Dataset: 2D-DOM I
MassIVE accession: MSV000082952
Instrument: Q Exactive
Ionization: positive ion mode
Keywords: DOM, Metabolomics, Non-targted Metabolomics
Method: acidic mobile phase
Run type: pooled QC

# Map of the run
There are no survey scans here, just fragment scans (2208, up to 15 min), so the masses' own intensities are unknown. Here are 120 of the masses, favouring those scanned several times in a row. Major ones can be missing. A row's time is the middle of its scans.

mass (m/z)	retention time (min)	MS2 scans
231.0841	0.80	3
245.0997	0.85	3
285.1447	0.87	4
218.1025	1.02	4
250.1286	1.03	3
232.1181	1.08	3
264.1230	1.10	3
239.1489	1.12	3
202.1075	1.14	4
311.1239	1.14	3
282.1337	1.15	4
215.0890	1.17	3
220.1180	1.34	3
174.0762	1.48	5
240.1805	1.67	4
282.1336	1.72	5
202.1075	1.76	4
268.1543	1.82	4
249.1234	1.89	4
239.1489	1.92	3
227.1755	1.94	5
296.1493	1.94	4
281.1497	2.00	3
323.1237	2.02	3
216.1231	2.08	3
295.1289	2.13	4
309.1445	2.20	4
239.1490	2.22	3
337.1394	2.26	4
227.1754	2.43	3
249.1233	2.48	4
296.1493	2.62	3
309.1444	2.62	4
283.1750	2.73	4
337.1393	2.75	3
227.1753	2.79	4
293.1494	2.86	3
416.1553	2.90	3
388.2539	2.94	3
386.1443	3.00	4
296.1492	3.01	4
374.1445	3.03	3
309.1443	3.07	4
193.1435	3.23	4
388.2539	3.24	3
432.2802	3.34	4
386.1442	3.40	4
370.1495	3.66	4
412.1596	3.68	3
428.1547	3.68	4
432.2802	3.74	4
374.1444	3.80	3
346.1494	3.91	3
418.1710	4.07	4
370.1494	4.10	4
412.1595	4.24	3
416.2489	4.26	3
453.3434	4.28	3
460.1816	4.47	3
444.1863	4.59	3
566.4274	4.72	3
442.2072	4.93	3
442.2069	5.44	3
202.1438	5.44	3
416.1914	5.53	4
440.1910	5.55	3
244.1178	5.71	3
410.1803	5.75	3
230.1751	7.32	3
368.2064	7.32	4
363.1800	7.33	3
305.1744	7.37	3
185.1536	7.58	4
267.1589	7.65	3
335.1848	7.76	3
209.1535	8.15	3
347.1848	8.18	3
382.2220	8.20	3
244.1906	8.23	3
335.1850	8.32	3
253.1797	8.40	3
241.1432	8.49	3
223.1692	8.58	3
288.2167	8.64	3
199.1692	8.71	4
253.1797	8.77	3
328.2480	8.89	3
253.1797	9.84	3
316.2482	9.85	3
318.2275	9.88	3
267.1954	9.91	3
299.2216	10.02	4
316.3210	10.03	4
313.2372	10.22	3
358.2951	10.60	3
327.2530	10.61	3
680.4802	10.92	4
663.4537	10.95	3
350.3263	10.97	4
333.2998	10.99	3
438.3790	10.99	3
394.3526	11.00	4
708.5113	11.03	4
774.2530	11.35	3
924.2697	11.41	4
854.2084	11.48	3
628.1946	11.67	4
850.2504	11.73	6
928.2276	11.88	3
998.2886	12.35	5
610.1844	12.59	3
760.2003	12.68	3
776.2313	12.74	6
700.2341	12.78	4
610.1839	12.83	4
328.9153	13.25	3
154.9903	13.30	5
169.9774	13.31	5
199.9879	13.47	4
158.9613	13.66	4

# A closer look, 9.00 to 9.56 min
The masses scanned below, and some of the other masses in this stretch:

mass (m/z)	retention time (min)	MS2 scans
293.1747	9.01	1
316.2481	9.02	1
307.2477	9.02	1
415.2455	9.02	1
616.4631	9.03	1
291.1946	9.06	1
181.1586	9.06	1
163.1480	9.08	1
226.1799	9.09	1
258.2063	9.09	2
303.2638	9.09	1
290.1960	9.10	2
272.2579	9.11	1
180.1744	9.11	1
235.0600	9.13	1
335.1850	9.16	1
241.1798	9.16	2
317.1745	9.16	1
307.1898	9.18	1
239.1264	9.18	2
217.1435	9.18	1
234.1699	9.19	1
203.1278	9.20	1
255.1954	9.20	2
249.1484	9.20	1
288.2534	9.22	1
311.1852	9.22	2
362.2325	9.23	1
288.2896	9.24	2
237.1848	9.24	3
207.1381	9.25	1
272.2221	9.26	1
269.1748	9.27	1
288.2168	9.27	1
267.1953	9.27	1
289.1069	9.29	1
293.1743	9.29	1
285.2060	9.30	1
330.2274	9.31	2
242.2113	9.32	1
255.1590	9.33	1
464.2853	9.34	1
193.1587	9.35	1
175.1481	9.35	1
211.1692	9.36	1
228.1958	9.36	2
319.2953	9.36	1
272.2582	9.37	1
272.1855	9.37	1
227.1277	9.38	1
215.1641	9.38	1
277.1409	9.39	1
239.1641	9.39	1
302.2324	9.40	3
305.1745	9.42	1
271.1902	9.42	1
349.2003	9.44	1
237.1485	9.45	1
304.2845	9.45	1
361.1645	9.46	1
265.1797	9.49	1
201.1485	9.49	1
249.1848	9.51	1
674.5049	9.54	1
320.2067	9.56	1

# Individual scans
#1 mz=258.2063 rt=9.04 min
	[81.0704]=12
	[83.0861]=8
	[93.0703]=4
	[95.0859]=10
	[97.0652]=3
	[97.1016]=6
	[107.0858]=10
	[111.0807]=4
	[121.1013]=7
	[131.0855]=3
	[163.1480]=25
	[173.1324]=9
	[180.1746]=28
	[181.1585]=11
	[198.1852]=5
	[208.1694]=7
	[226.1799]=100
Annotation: C14H28NO3+; most likely C14H27NO3 as [M+H]+. No structure assigned.
Candidates for C14H27NO3 [M+H]+, with the chance of each:
COC(=O)CCCCCCCCCCCC(N)=O (in silico): 9%
14-amino-14-oxotetradecanoic acid, NC(=O)CCCCCCCCCCCCC(=O)O (in silico): 3%
other: 88%
Peaks:
81.0704 C6H9+ loss of C8H19NO3
83.0861 C6H11+ loss of C8H17NO3
93.0703 C7H9+
95.0859 C7H11+ loss of C7H17NO3
97.1016 C7H13+ loss of C7H15NO3
107.0858 C8H11+
121.1013 C9H13+
163.1480 C12H19+
173.1324 C13H17+
180.1746 C12H22N+ loss of C2H6O3
181.1585 C12H21O+ loss of C2H7NO2
198.1852 C12H24NO+ loss of C2H4O2
208.1694 C13H22NO+
226.1799 C13H24NO2+ loss of CH4O

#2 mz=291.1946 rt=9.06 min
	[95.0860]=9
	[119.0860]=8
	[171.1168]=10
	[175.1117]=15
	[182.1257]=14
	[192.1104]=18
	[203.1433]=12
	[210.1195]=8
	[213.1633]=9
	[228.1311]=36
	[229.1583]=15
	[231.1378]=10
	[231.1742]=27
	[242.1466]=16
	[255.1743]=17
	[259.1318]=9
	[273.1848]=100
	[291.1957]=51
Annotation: C18H27O3+; most likely C18H26O3 as [M+H]+. No structure assigned.

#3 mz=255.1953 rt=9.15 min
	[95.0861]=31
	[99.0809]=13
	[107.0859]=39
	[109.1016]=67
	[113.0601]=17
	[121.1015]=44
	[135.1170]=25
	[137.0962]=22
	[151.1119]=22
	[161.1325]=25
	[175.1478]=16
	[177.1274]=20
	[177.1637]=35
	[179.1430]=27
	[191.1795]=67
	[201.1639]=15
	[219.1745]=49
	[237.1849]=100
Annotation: Ion formula C15H27O3+; adduct and structure open.
Peaks:
95.0861 C7H11+ loss of C8H16O3
99.0809 C6H11O+ loss of C9H16O2
107.0859 C8H11+ loss of C7H16O3
109.1016 C8H13+ loss of C7H14O3
113.0601 C6H9O2+ loss of C9H18O
121.1015 C9H13+ loss of C6H14O3
135.1170 C10H15+ loss of C5H12O3
137.0962 C9H13O+ loss of C6H14O2
151.1119 C10H15O+ loss of C5H12O2
161.1325 C12H17+
175.1478 C13H19+
177.1274 C12H17O+
177.1637 C13H21+ loss of C2H6O3
179.1430 C12H19O+ loss of C3H8O2
191.1795 C14H23+ loss of CH2O2 + H2O
201.1639 C15H21+ loss of 3 H2O
219.1745 C15H23O+ loss of 2 H2O
237.1849 C15H25O2+ loss of H2O

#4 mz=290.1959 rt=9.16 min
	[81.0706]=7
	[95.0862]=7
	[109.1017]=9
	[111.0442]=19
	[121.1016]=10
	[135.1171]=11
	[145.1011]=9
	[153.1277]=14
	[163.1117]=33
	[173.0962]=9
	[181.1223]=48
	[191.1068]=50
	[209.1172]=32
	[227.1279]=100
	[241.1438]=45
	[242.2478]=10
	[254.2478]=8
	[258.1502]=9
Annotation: C14H28NO5+; most likely C14H24O5 as [M+NH4]+. No structure assigned.
Peaks:
81.0706 C6H9+
95.0862 C7H11+ loss of C7H17NO5
109.1017 C8H13+ loss of C6H15NO5
111.0442 C6H7O2+
121.1016 C9H13+
135.1171 C10H15+
145.1011 C11H13+
153.1277 C10H17O+ loss of C4H11NO4
163.1117 C11H15O+
173.0962 C12H13O+
181.1223 C11H17O2+
191.1068 C12H15O2+
209.1172 C12H17O3+
227.1279 C12H19O4+
241.1438 C13H21O4+

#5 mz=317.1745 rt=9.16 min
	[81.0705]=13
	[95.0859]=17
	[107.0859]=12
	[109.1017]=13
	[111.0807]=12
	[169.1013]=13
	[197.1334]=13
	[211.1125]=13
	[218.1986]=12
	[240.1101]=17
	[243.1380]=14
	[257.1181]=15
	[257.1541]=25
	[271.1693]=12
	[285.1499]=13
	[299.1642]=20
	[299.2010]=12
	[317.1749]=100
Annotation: Ion formula C19H25O4+; adduct and structure open.
Peaks:
81.0705 C6H9+
95.0859 C7H11+
107.0859 C8H11+
109.1017 C8H13+
111.0807 C7H11O+
169.1013 C13H13+ loss of C6H12O4
197.1334 C15H17+ loss of C4H8O4
211.1125 C15H15O+ loss of C4H10O3
243.1380 C16H19O2+ loss of C3H6O2
257.1181 C16H17O3+ loss of C3H8O
257.1541 C17H21O2+ loss of C2H4O2
271.1693 C18H23O2+ loss of CH2O2
285.1499 C18H21O3+ loss of CH4O
299.1642 C19H23O3+ loss of H2O
317.1749 precursor

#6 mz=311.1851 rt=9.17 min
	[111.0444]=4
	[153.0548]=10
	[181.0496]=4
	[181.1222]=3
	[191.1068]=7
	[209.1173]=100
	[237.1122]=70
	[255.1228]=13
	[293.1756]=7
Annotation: Tentative composition C17H27O5+.
Peaks:
111.0444 C6H7O2+
153.0548 C8H9O3+ loss of C9H18O2
191.1068 C12H15O2+ loss of C5H12O3
209.1173 C12H17O3+ loss of C5H10O2
237.1122 C13H17O4+ loss of C4H10O
255.1228 C13H19O5+ loss of C4H8
293.1756 C17H25O4+ loss of H2O

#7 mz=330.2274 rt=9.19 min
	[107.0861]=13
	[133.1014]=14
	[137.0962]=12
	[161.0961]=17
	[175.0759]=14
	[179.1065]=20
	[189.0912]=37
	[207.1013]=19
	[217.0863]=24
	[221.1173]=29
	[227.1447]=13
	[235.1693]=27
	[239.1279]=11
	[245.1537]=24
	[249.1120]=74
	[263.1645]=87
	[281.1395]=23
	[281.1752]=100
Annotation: C17H32NO5+; most likely C17H28O5 as [M+NH4]+. No structure assigned.
Peaks:
107.0861 C8H11+
133.1014 C10H13+
137.0962 C9H13O+ loss of C8H19NO4
161.0961 C11H13O+
175.0759 C11H11O2+
179.1065 C11H15O2+
227.1447 C16H19O+
235.1693 C15H23O2+
245.1537 C16H21O2+
263.1645 C16H23O3+
281.1752 C16H25O4+

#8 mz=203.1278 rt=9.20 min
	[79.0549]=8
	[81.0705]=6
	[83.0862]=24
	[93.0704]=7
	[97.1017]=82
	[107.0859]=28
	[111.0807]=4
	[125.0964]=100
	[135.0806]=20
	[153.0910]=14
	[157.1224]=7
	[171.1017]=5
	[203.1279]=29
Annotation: Ion formula C10H19O4+; adduct and structure open. Possibly formed in the source.
Peaks:
79.0549 C6H7+
81.0705 C6H9+ loss of C4H10O4
83.0862 C6H11+ loss of C4H8O4
93.0704 C7H9+
97.1017 C7H13+ loss of C3H6O4
107.0859 C8H11+
125.0964 C8H13O+ loss of C2H6O3
135.0806 C9H11O+
153.0910 C9H13O2+
157.1224 C9H17O2+ loss of CH2O2
171.1017 C9H15O3+ loss of CH4O
203.1279 precursor

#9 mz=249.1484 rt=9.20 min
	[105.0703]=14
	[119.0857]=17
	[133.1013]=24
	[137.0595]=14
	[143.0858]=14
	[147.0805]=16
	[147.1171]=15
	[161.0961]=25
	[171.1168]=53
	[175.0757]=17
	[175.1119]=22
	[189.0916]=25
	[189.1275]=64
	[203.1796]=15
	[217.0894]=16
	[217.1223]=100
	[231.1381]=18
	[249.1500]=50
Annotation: Ion formula C15H21O3+; adduct and structure open.
Peaks:
105.0703 C8H9+ loss of C7H12O3
119.0857 C9H11+ loss of C6H10O3
133.1013 C10H13+ loss of C5H8O3
137.0595 C8H9O2+ loss of C7H12O
143.0858 C11H11+ loss of C4H10O3
147.0805 C10H11O+ loss of C5H10O2
147.1171 C11H15+ loss of C4H6O3
161.0961 C11H13O+ loss of C4H8O2
171.1168 C13H15+ loss of C2H6O3
175.0757 C11H11O2+ loss of C4H10O
175.1119 C12H15O+ loss of C3H6O2
189.0916 C12H13O2+ loss of C3H8O
189.1275 C13H17O+ loss of C2H4O2
217.1223 C14H17O2+ loss of CH4O
231.1381 C15H19O2+ loss of H2O
249.1500 precursor

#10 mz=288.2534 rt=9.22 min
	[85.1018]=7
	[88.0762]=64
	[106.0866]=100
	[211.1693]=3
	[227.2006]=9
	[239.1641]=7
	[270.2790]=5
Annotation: Lauryl diethanolamide, CCCCCCCCCCCC(=O)N(CCO)CCO or a close isomer (C16H33NO3, [M+H]+). Likely class: Fatty Acyls.
Candidates for C16H33NO3 [M+H]+, with the chance of each:
Lauryl diethanolamide, CCCCCCCCCCCC(=O)N(CCO)CCO: 14%
other: 86%
Peaks:
85.1018 C6H13+
88.0762 C4H10NO+
106.0866 C4H12NO2+ loss of C12H22O
227.2006 C14H27O2+ loss of C2H7NO

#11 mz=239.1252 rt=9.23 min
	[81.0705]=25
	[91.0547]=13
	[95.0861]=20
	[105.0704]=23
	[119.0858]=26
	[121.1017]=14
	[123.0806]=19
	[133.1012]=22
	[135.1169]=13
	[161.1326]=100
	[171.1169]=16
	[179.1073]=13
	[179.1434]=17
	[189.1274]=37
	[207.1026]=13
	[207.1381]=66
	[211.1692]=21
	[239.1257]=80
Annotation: Tentative composition C11H20NaO4+.

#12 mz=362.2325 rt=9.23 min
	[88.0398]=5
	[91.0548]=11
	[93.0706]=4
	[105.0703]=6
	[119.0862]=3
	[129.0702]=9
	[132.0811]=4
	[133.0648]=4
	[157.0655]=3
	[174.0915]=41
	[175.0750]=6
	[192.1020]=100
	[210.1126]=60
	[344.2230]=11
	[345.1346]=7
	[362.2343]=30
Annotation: Ion formula C21H32NO4+; adduct and structure open.
Peaks:
88.0398 C3H6NO2+
91.0548 C7H7+
105.0703 C8H9+
129.0702 C10H9+
174.0915 C11H12NO+ loss of C10H20O3
175.0750 C11H11O2+ loss of C10H21NO2
192.1020 C11H14NO2+ loss of C10H18O2
210.1126 C11H16NO3+ loss of C10H16O
344.2230 C21H30NO3+ loss of H2O
362.2343 precursor

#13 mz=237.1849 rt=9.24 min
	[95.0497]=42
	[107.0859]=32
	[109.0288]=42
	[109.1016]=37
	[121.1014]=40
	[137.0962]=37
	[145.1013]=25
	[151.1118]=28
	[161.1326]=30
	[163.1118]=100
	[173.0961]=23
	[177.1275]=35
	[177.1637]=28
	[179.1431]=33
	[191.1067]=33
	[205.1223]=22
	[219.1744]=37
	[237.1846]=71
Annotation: Ion formula C15H25O2+; adduct and structure open.
Peaks:
95.0497 C6H7O+ loss of C9H18O
107.0859 C8H11+ loss of C7H14O2
109.0288 C6H5O2+ loss of C9H20
109.1016 C8H13+ loss of C7H12O2
121.1014 C9H13+ loss of C6H12O2
137.0962 C9H13O+ loss of C6H12O
151.1118 C10H15O+ loss of C5H10O
161.1326 C12H17+ loss of C3H8O2
163.1118 C11H15O+ loss of C4H10O
177.1275 C12H17O+ loss of C3H8O
177.1637 C13H21+ loss of C2H4O2
179.1431 C12H19O+ loss of C3H6O
219.1744 C15H23O+ loss of H2O
237.1846 precursor

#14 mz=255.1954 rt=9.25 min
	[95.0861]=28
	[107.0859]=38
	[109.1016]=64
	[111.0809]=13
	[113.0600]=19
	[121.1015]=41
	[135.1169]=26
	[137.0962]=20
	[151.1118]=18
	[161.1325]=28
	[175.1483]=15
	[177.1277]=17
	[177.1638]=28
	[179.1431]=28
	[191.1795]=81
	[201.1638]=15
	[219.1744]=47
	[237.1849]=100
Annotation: Ion formula C15H27O3+; adduct and structure open.
Peaks:
95.0861 C7H11+ loss of C8H16O3
107.0859 C8H11+ loss of C7H16O3
109.1016 C8H13+ loss of C7H14O3
111.0809 C7H11O+ loss of C8H16O2
113.0600 C6H9O2+ loss of C9H18O
121.1015 C9H13+ loss of C6H14O3
135.1169 C10H15+ loss of C5H12O3
137.0962 C9H13O+ loss of C6H14O2
151.1118 C10H15O+ loss of C5H12O2
161.1325 C12H17+
175.1483 C13H19+
177.1277 C12H17O+
177.1638 C13H21+ loss of C2H6O3
179.1431 C12H19O+ loss of C3H8O2
191.1795 C14H23+ loss of CH2O2 + H2O
201.1638 C15H21+ loss of 3 H2O
219.1744 C15H23O+ loss of 2 H2O
237.1849 C15H25O2+ loss of H2O

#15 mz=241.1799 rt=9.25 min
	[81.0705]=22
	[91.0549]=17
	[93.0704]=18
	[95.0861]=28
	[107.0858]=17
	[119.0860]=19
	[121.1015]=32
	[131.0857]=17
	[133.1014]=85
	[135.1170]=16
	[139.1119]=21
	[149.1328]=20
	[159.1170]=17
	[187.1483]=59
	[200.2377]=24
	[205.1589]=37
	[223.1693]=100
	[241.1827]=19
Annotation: This mass peaks at the same time as that of scan 1, and together they fit one molecule, C14H27NO3, as [M+H]+ there and [M+H-NH3]+ here. That would make the ion C14H25O3+.
Peaks:
81.0705 C6H9+ loss of C8H16O3
91.0549 C7H7+
93.0704 C7H9+ loss of C7H16O3
95.0861 C7H11+ loss of C7H14O3
107.0858 C8H11+ loss of C6H14O3
119.0860 C9H11+
121.1015 C9H13+ loss of C5H12O3
131.0857 C10H11+
135.1170 C10H15+ loss of C4H10O3
139.1119 C9H15O+ loss of C5H10O2
149.1328 C11H17+ loss of C3H8O3
159.1170 C12H15+
187.1483 C14H19+ loss of 3 H2O
205.1589 C14H21O+ loss of 2 H2O
223.1693 C14H23O2+ loss of H2O
241.1827 precursor

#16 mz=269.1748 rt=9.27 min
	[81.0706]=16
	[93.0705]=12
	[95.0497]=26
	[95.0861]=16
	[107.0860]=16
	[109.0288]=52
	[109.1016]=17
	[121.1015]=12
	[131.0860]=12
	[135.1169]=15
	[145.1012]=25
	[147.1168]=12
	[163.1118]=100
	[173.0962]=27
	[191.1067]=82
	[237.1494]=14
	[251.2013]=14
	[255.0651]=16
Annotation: C15H25O4+; most likely C15H24O4 as [M+H]+. No structure assigned.
Peaks:
81.0706 C6H9+ loss of C9H16O4
93.0705 C7H9+ loss of C8H16O4
95.0497 C6H7O+ loss of C9H18O3
95.0861 C7H11+ loss of C8H14O4
107.0860 C8H11+ loss of C7H14O4
109.0288 C6H5O2+ loss of C9H20O2
109.1016 C8H13+ loss of C7H12O4
121.1015 C9H13+ loss of C6H12O4
131.0860 C10H11+
135.1169 C10H15+ loss of C5H10O4
145.1012 C11H13+
147.1168 C11H15+ loss of C4H10O4
163.1118 C11H15O+ loss of C4H10O3
173.0962 C12H13O+
191.1067 C12H15O2+
237.1494 C14H21O3+ loss of CH4O

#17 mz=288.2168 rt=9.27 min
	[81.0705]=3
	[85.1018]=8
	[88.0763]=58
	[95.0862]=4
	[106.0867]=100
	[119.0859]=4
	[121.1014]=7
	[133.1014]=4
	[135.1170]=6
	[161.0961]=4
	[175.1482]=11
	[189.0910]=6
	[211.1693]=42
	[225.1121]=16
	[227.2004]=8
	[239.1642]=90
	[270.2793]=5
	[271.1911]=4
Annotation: Ion formula C15H30NO4+; adduct and structure open.
Peaks:
85.1018 C6H13+
121.1014 C9H13+
135.1170 C10H15+
175.1482 C13H19+
211.1693 C13H23O2+ loss of C2H7NO2
227.2004 C14H27O2+ loss of CH3NO2
239.1642 C14H23O3+
271.1911 C15H27O4+ loss of NH3

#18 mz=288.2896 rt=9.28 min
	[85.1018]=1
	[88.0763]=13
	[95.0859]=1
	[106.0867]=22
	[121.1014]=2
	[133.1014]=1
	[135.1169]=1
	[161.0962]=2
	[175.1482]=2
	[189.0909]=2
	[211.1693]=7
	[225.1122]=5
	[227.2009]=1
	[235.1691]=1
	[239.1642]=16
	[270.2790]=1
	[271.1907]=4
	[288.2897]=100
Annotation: Ion formula C17H38NO2+; adduct and structure open.
Peaks:
85.1018 C6H13+
95.0859 C7H11+
121.1014 C9H13+
135.1169 C10H15+
288.2897 precursor

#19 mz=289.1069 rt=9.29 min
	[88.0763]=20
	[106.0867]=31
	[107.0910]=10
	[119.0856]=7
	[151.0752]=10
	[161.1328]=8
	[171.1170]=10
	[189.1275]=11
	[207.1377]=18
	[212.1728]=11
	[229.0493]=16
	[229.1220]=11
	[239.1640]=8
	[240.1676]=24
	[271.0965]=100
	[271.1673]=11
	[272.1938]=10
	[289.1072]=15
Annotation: Tentative composition C16H17O5+.

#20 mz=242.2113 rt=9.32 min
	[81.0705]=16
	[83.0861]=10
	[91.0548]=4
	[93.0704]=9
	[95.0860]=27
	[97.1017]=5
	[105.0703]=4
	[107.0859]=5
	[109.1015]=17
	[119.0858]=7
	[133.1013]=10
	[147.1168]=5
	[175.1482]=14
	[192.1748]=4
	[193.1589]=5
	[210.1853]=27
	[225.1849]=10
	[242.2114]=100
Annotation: Ion formula C14H28NO2+; adduct and structure open.
Peaks:
81.0705 C6H9+ loss of C8H19NO2
83.0861 C6H11+ loss of C8H17NO2
91.0548 C7H7+
93.0704 C7H9+
95.0860 C7H11+ loss of C7H17NO2
97.1017 C7H13+ loss of C7H15NO2
105.0703 C8H9+
107.0859 C8H11+
109.1015 C8H13+ loss of C6H15NO2
119.0858 C9H11+
133.1013 C10H13+
147.1168 C11H15+
175.1482 C13H19+
192.1748 C13H22N+
193.1589 C13H21O+
210.1853 C13H24NO+ loss of CH4O
225.1849 C14H25O2+ loss of NH3
242.2114 precursor

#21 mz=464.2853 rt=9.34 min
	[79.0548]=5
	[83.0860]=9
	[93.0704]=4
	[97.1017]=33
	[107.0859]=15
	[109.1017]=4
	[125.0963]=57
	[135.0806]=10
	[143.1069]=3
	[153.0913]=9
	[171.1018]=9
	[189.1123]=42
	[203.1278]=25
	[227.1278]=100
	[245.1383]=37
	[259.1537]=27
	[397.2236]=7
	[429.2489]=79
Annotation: C22H42NO9+; most likely C22H38O9 as [M+NH4]+. No structure assigned.
Candidates for C22H38O9 [M+NH4]+, with the chance of each:
COC(=O)CCCCCCCC(=O)OCC(O)COC(=O)CCCCCCCC(=O)O (in silico): 5%
COC(=O)CCCCCCCC(=O)OC(CO)COC(=O)CCCCCCCC(=O)O (in silico): 4%
COC(=O)CCCCCCCC(=O)OCC(CO)OC(=O)CCCCCCCC(=O)O (in silico): 4%
other: 87%
Peaks:
79.0548 C6H7+
83.0860 C6H11+
93.0704 C7H9+
97.1017 C7H13+
107.0859 C8H11+
109.1017 C8H13+
125.0963 C8H13O+
135.0806 C9H11O+
153.0913 C9H13O2+
171.1018 C9H15O3+
189.1123 C9H17O4+
203.1278 C10H19O4+
227.1278 C12H19O4+
245.1383 C12H21O5+
397.2236 C21H33O7+
429.2489 C22H37O8+ loss of H2O + NH3

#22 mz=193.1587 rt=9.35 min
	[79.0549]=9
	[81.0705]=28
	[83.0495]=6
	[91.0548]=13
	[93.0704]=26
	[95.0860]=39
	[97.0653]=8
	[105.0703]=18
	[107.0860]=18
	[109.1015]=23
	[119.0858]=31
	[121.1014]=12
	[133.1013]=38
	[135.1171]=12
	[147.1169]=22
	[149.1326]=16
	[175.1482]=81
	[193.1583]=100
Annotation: Ion formula C13H21O+; adduct and structure open. Possibly formed in the source.
Peaks:
79.0549 C6H7+ loss of C7H14O
81.0705 C6H9+ loss of C7H12O
83.0495 C5H7O+ loss of C8H14
91.0548 C7H7+ loss of C6H14O
93.0704 C7H9+ loss of C6H12O
95.0860 C7H11+ loss of C6H10O
97.0653 C6H9O+ loss of C7H12
105.0703 C8H9+ loss of C5H12O
107.0860 C8H11+ loss of C5H10O
109.1015 C8H13+ loss of C5H8O
119.0858 C9H11+ loss of C4H10O
121.1014 C9H13+ loss of C4H8O
133.1013 C10H13+ loss of C3H8O
135.1171 C10H15+ loss of C3H6O
147.1169 C11H15+ loss of C2H6O
149.1326 C11H17+ loss of C2H4O
175.1482 C13H19+ loss of H2O
193.1583 precursor

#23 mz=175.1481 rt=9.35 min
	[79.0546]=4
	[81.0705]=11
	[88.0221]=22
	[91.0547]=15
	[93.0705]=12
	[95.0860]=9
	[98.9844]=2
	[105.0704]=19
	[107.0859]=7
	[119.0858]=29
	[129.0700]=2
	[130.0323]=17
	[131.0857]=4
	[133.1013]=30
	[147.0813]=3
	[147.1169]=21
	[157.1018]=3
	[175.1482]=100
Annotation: Ion formula C13H19+; adduct and structure open.
Candidates for C13H20O [M+H-H2O]+, with the chance of each:
2,5,5-trimethyl-1,3,6,7-tetrahydronaphthalen-2-ol, CC1(O)CC=C2C(=CCCC2(C)C)C1: 12%
CC1=CC2=CC(O)CC(C)(C)C2CC1 (in silico): 3%
other: 85%
Peaks:
79.0546 C6H7+ loss of C7H12
81.0705 C6H9+ loss of C7H10
91.0547 C7H7+ loss of C6H12
93.0705 C7H9+ loss of C6H10
95.0860 C7H11+ loss of C6H8
105.0704 C8H9+ loss of C5H10
107.0859 C8H11+ loss of C5H8
119.0858 C9H11+ loss of C4H8
131.0857 C10H11+ loss of C3H8
133.1013 C10H13+ loss of C3H6
147.1169 C11H15+ loss of C2H4
175.1482 precursor

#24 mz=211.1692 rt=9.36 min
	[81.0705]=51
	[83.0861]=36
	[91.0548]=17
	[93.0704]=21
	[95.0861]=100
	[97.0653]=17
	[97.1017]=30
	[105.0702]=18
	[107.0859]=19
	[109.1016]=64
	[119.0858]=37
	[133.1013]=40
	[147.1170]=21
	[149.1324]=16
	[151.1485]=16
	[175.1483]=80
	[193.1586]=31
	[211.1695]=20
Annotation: Level 3: related to the [M+H-H2O]+ ion of 3-hydroxylauric acid, CCCCCCCCCC(O)CC(=O)O, with +C (+12.0000 Da). Ion formula C13H23O2+. The scaffold is a hypothesis.
Peaks:
81.0705 C6H9+ loss of C7H14O2
83.0861 C6H11+ loss of C7H12O2
91.0548 C7H7+
93.0704 C7H9+ loss of C6H14O2
95.0861 C7H11+ loss of C6H12O2
97.0653 C6H9O+ loss of C7H14O
97.1017 C7H13+ loss of C6H10O2
105.0702 C8H9+
107.0859 C8H11+ loss of C5H12O2
109.1016 C8H13+ loss of C5H10O2
133.1013 C10H13+
147.1170 C11H15+
149.1324 C11H17+ loss of C2H6O2
151.1485 C11H19+ loss of C2H4O2
175.1483 C13H19+ loss of 2 H2O
193.1586 C13H21O+ loss of H2O
211.1695 precursor

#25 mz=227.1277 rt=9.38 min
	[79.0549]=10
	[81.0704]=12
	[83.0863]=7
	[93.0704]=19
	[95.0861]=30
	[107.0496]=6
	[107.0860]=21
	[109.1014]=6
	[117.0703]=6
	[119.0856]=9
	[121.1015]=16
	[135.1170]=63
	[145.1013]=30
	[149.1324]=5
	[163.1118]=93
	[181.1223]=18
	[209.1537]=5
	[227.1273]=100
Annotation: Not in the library, but it fragments like Dihydroactinidiolide (CC1(C)CCCC2(C)OC(=O)C=C12) offset by +46.0055 = +CH2O2. That gives C12H18O4 ([M+H]+). The formula is firmer than the structure.
Peaks:
79.0549 C6H7+ loss of C6H12O4
81.0704 C6H9+ loss of C6H10O4
93.0704 C7H9+ loss of C5H10O4
95.0861 C7H11+ loss of C5H8O4
107.0496 C7H7O+ loss of C5H12O3
107.0860 C8H11+ loss of C4H8O4
109.1014 C8H13+ loss of C4H6O4
117.0703 C9H9+
119.0856 C9H11+ loss of C3H8O4
121.1015 C9H13+ loss of C3H6O4
135.1170 C10H15+ loss of C2H4O4
145.1013 C11H13+
163.1118 C11H15O+ loss of CH2O2 + H2O
181.1223 C11H17O2+ loss of CH2O2
227.1273 precursor

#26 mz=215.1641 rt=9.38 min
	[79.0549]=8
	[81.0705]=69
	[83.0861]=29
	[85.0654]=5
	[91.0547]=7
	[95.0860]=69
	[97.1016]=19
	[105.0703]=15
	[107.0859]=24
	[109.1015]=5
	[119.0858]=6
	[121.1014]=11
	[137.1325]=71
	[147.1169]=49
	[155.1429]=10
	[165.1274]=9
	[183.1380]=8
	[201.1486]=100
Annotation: C12H23O3+; most likely C12H22O3 as [M+H]+. No structure assigned.
Peaks:
79.0549 C6H7+
81.0705 C6H9+ loss of C6H14O3
83.0861 C6H11+ loss of C6H12O3
85.0654 C5H9O+ loss of C7H14O2
91.0547 C7H7+
95.0860 C7H11+ loss of C5H12O3
97.1016 C7H13+ loss of C5H10O3
105.0703 C8H9+
107.0859 C8H11+
109.1015 C8H13+ loss of C4H10O3
119.0858 C9H11+
121.1014 C9H13+
137.1325 C10H17+ loss of C2H6O3
147.1169 C11H15+
155.1429 C10H19O+ loss of C2H4O2
165.1274 C11H17O+
183.1380 C11H19O2+ loss of CH4O
201.1486 C11H21O3+ loss of CH2

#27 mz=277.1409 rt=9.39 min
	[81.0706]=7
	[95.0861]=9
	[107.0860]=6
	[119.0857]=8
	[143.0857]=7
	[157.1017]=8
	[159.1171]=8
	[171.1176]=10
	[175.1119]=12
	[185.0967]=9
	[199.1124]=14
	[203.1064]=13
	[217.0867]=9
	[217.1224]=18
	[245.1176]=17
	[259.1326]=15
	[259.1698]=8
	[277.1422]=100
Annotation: C14H22NaO4+; most likely C14H22O4 as [M+Na]+. No structure assigned. Another ion of the same compound would help confirm this.
Peaks:
81.0706 C6H9+ loss of C8H13NaO4
95.0861 C7H11+ loss of C7H11NaO4
107.0860 C8H11+ loss of C6H11NaO4
119.0857 C9H11+ loss of C5H11NaO4
143.0857 C11H11+
157.1017 C12H13+
159.1171 C12H15+
171.1176 C13H15+
175.1119 C12H15O+
185.0967 C13H13O+
199.1124 C14H15O+
203.1064 C13H15O2+
217.1224 C14H17O2+
277.1422 precursor

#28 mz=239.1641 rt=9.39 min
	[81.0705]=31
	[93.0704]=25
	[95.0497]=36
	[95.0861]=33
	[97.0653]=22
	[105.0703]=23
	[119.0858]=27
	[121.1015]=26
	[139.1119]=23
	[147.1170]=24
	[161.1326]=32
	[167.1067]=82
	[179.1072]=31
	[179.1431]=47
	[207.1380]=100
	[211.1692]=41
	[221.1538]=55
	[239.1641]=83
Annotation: Ion formula C14H23O3+; adduct and structure open.
Peaks:
81.0705 C6H9+ loss of C8H14O3
93.0704 C7H9+ loss of C7H14O3
95.0497 C6H7O+ loss of C8H16O2
95.0861 C7H11+ loss of C7H12O3
97.0653 C6H9O+ loss of C8H14O2
105.0703 C8H9+ loss of C6H14O3
119.0858 C9H11+ loss of C5H12O3
121.1015 C9H13+ loss of C5H10O3
139.1119 C9H15O+ loss of C5H8O2
147.1170 C11H15+ loss of C3H8O3
161.1326 C12H17+ loss of C2H6O3
167.1067 C10H15O2+ loss of C4H8O
179.1072 C11H15O2+ loss of C3H8O
179.1431 C12H19O+ loss of C2H4O2
207.1380 C13H19O2+ loss of CH4O
211.1692 C13H23O2+ loss of CO
221.1538 C14H21O2+ loss of H2O
239.1641 precursor

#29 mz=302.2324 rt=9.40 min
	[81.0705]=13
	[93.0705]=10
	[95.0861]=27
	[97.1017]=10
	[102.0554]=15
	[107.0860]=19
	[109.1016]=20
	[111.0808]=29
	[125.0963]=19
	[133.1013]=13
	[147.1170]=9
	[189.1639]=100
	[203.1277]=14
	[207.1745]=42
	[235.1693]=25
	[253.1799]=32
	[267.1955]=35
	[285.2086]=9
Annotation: Ion formula C16H32NO4+; adduct and structure open.
Peaks:
81.0705 C6H9+
93.0705 C7H9+
95.0861 C7H11+
97.1017 C7H13+
107.0860 C8H11+
109.1016 C8H13+ loss of C8H19NO4
111.0808 C7H11O+ loss of C9H21NO3
125.0963 C8H13O+ loss of C8H19NO3
133.1013 C10H13+
147.1170 C11H15+
189.1639 C14H21+
203.1277 C10H19O4+ loss of C6H13N
207.1745 C14H23O+
235.1693 C15H23O2+
253.1799 C15H25O3+
267.1955 C16H27O3+ loss of H2O + NH3

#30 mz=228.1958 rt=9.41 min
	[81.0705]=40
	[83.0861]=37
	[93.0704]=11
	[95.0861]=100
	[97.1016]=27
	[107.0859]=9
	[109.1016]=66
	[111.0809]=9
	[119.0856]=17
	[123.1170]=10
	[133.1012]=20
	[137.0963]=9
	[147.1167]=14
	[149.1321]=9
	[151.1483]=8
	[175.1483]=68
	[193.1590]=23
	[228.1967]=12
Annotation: Ion formula C13H26NO2+; adduct and structure open.
Peaks:
81.0705 C6H9+ loss of C7H17NO2
83.0861 C6H11+ loss of C7H15NO2
93.0704 C7H9+
95.0861 C7H11+ loss of C6H15NO2
97.1016 C7H13+ loss of C6H13NO2
107.0859 C8H11+
109.1016 C8H13+ loss of C5H13NO2
111.0809 C7H11O+ loss of C6H15NO
119.0856 C9H11+
123.1170 C9H15+ loss of C4H11NO2
133.1012 C10H13+
147.1167 C11H15+
149.1321 C11H17+
151.1483 C11H19+ loss of C2H7NO2
175.1483 C13H19+ loss of 2 H2O + NH3
193.1590 C13H21O+ loss of H2O + NH3
228.1967 precursor

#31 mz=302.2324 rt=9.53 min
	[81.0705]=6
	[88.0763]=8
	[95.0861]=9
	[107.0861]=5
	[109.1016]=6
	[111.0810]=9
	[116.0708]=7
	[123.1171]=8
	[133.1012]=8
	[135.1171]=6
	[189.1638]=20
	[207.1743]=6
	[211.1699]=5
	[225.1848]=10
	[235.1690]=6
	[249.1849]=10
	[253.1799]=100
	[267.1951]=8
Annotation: Ion formula C16H32NO4+; adduct and structure open.
Peaks:
81.0705 C6H9+
95.0861 C7H11+
107.0861 C8H11+
109.1016 C8H13+ loss of C8H19NO4
111.0810 C7H11O+ loss of C9H21NO3
123.1171 C9H15+ loss of C7H17NO4
133.1012 C10H13+
135.1171 C10H15+
189.1638 C14H21+
207.1743 C14H23O+
211.1699 C13H23O2+ loss of C3H9NO2
225.1848 C14H25O2+ loss of C2H7NO2
249.1849 C16H25O2+ loss of 2 H2O + NH3
253.1799 C15H25O3+

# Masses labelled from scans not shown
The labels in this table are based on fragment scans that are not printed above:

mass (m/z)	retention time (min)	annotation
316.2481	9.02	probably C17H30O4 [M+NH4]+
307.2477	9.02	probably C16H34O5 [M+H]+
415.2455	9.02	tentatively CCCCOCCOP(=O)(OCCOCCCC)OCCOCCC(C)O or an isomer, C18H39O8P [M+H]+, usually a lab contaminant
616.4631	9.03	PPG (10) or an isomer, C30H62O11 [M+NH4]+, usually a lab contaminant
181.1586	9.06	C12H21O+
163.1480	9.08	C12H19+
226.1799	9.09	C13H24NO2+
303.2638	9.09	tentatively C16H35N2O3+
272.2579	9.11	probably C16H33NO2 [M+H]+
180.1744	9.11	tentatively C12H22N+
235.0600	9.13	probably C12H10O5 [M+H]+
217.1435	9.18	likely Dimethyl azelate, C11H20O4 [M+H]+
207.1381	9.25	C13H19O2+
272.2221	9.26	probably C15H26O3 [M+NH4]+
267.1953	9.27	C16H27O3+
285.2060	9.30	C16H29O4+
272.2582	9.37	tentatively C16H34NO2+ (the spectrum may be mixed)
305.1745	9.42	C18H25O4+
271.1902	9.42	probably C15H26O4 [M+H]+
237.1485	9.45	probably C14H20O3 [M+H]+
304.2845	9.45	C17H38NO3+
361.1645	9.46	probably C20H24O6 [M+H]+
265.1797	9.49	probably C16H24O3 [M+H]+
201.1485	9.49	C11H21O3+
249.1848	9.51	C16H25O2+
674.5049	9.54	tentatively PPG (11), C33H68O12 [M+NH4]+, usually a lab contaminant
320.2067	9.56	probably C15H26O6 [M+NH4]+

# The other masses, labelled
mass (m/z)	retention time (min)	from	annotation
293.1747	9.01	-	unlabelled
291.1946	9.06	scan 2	probably C18H26O3 [M+H]+
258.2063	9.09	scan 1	probably C14H27NO3 [M+H]+
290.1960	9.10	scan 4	probably C14H24O5 [M+NH4]+
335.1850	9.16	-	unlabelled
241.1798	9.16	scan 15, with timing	probably [M+H-NH3]+ of the molecule that gives 258.2063 (C14H27NO3)
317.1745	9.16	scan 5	C19H25O4+
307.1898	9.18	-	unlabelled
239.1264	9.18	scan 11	tentatively C11H20NaO4+
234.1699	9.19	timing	probably [M+NH4]+ of the molecule that gives 217.1435 (likely Dimethyl azelate)
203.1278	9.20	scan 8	C10H19O4+
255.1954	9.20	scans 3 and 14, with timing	probably [M+H]+ of the molecule that gives 272.2221 (C15H26O3)
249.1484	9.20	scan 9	C15H21O3+
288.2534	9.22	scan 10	Lauryl diethanolamide or an isomer, C16H33NO3 [M+H]+, usually a lab contaminant
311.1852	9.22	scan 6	tentatively C17H27O5+
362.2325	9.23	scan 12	C21H32NO4+
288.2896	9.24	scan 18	C17H38NO2+
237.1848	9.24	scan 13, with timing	probably [M+H-H2O]+ of the molecule that gives 272.2221 (C15H26O3)
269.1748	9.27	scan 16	probably C15H24O4 [M+H]+
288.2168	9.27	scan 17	C15H30NO4+
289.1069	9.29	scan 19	tentatively C16H17O5+
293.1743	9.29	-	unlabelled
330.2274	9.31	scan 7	probably C17H28O5 [M+NH4]+
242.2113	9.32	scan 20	C14H28NO2+
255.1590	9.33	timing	probably [M+H]+ of the molecule that gives 277.1409 (C14H22O4)
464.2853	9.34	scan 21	probably C22H38O9 [M+NH4]+
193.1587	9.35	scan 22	C13H21O+
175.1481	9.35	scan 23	C13H19+
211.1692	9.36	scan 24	C13H23O2+
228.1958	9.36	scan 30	C13H26NO2+
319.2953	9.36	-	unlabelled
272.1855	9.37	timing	probably [M+NH4]+ of the molecule that gives 277.1409 (C14H22O4)
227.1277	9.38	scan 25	probably C12H18O4 [M+H]+
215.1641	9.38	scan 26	probably C12H22O3 [M+H]+
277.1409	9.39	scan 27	probably C14H22O4 [M+Na]+
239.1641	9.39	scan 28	C14H23O3+
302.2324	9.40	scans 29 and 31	C16H32NO4+
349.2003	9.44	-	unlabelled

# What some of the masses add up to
- At 9.09 min, 2 masses probably come from one molecule, C14H27NO3: 258.2063 [M+H]+ and 241.1798 [M+H-NH3]+.
- At 9.18 min, 2 masses probably come from one molecule, likely Dimethyl azelate (C11H20O4): 217.1435 [M+H]+ and 234.1699 [M+NH4]+.
- At 9.26 min, 3 masses probably come from one molecule, C15H26O3: 272.2221 [M+NH4]+, 255.1954 [M+H]+ and 237.1848 [M+H-H2O]+.
- At 9.39 min, 3 masses probably come from one molecule, C14H22O4: 277.1409 [M+Na]+, 255.1590 [M+H]+ and 272.1855 [M+NH4]+.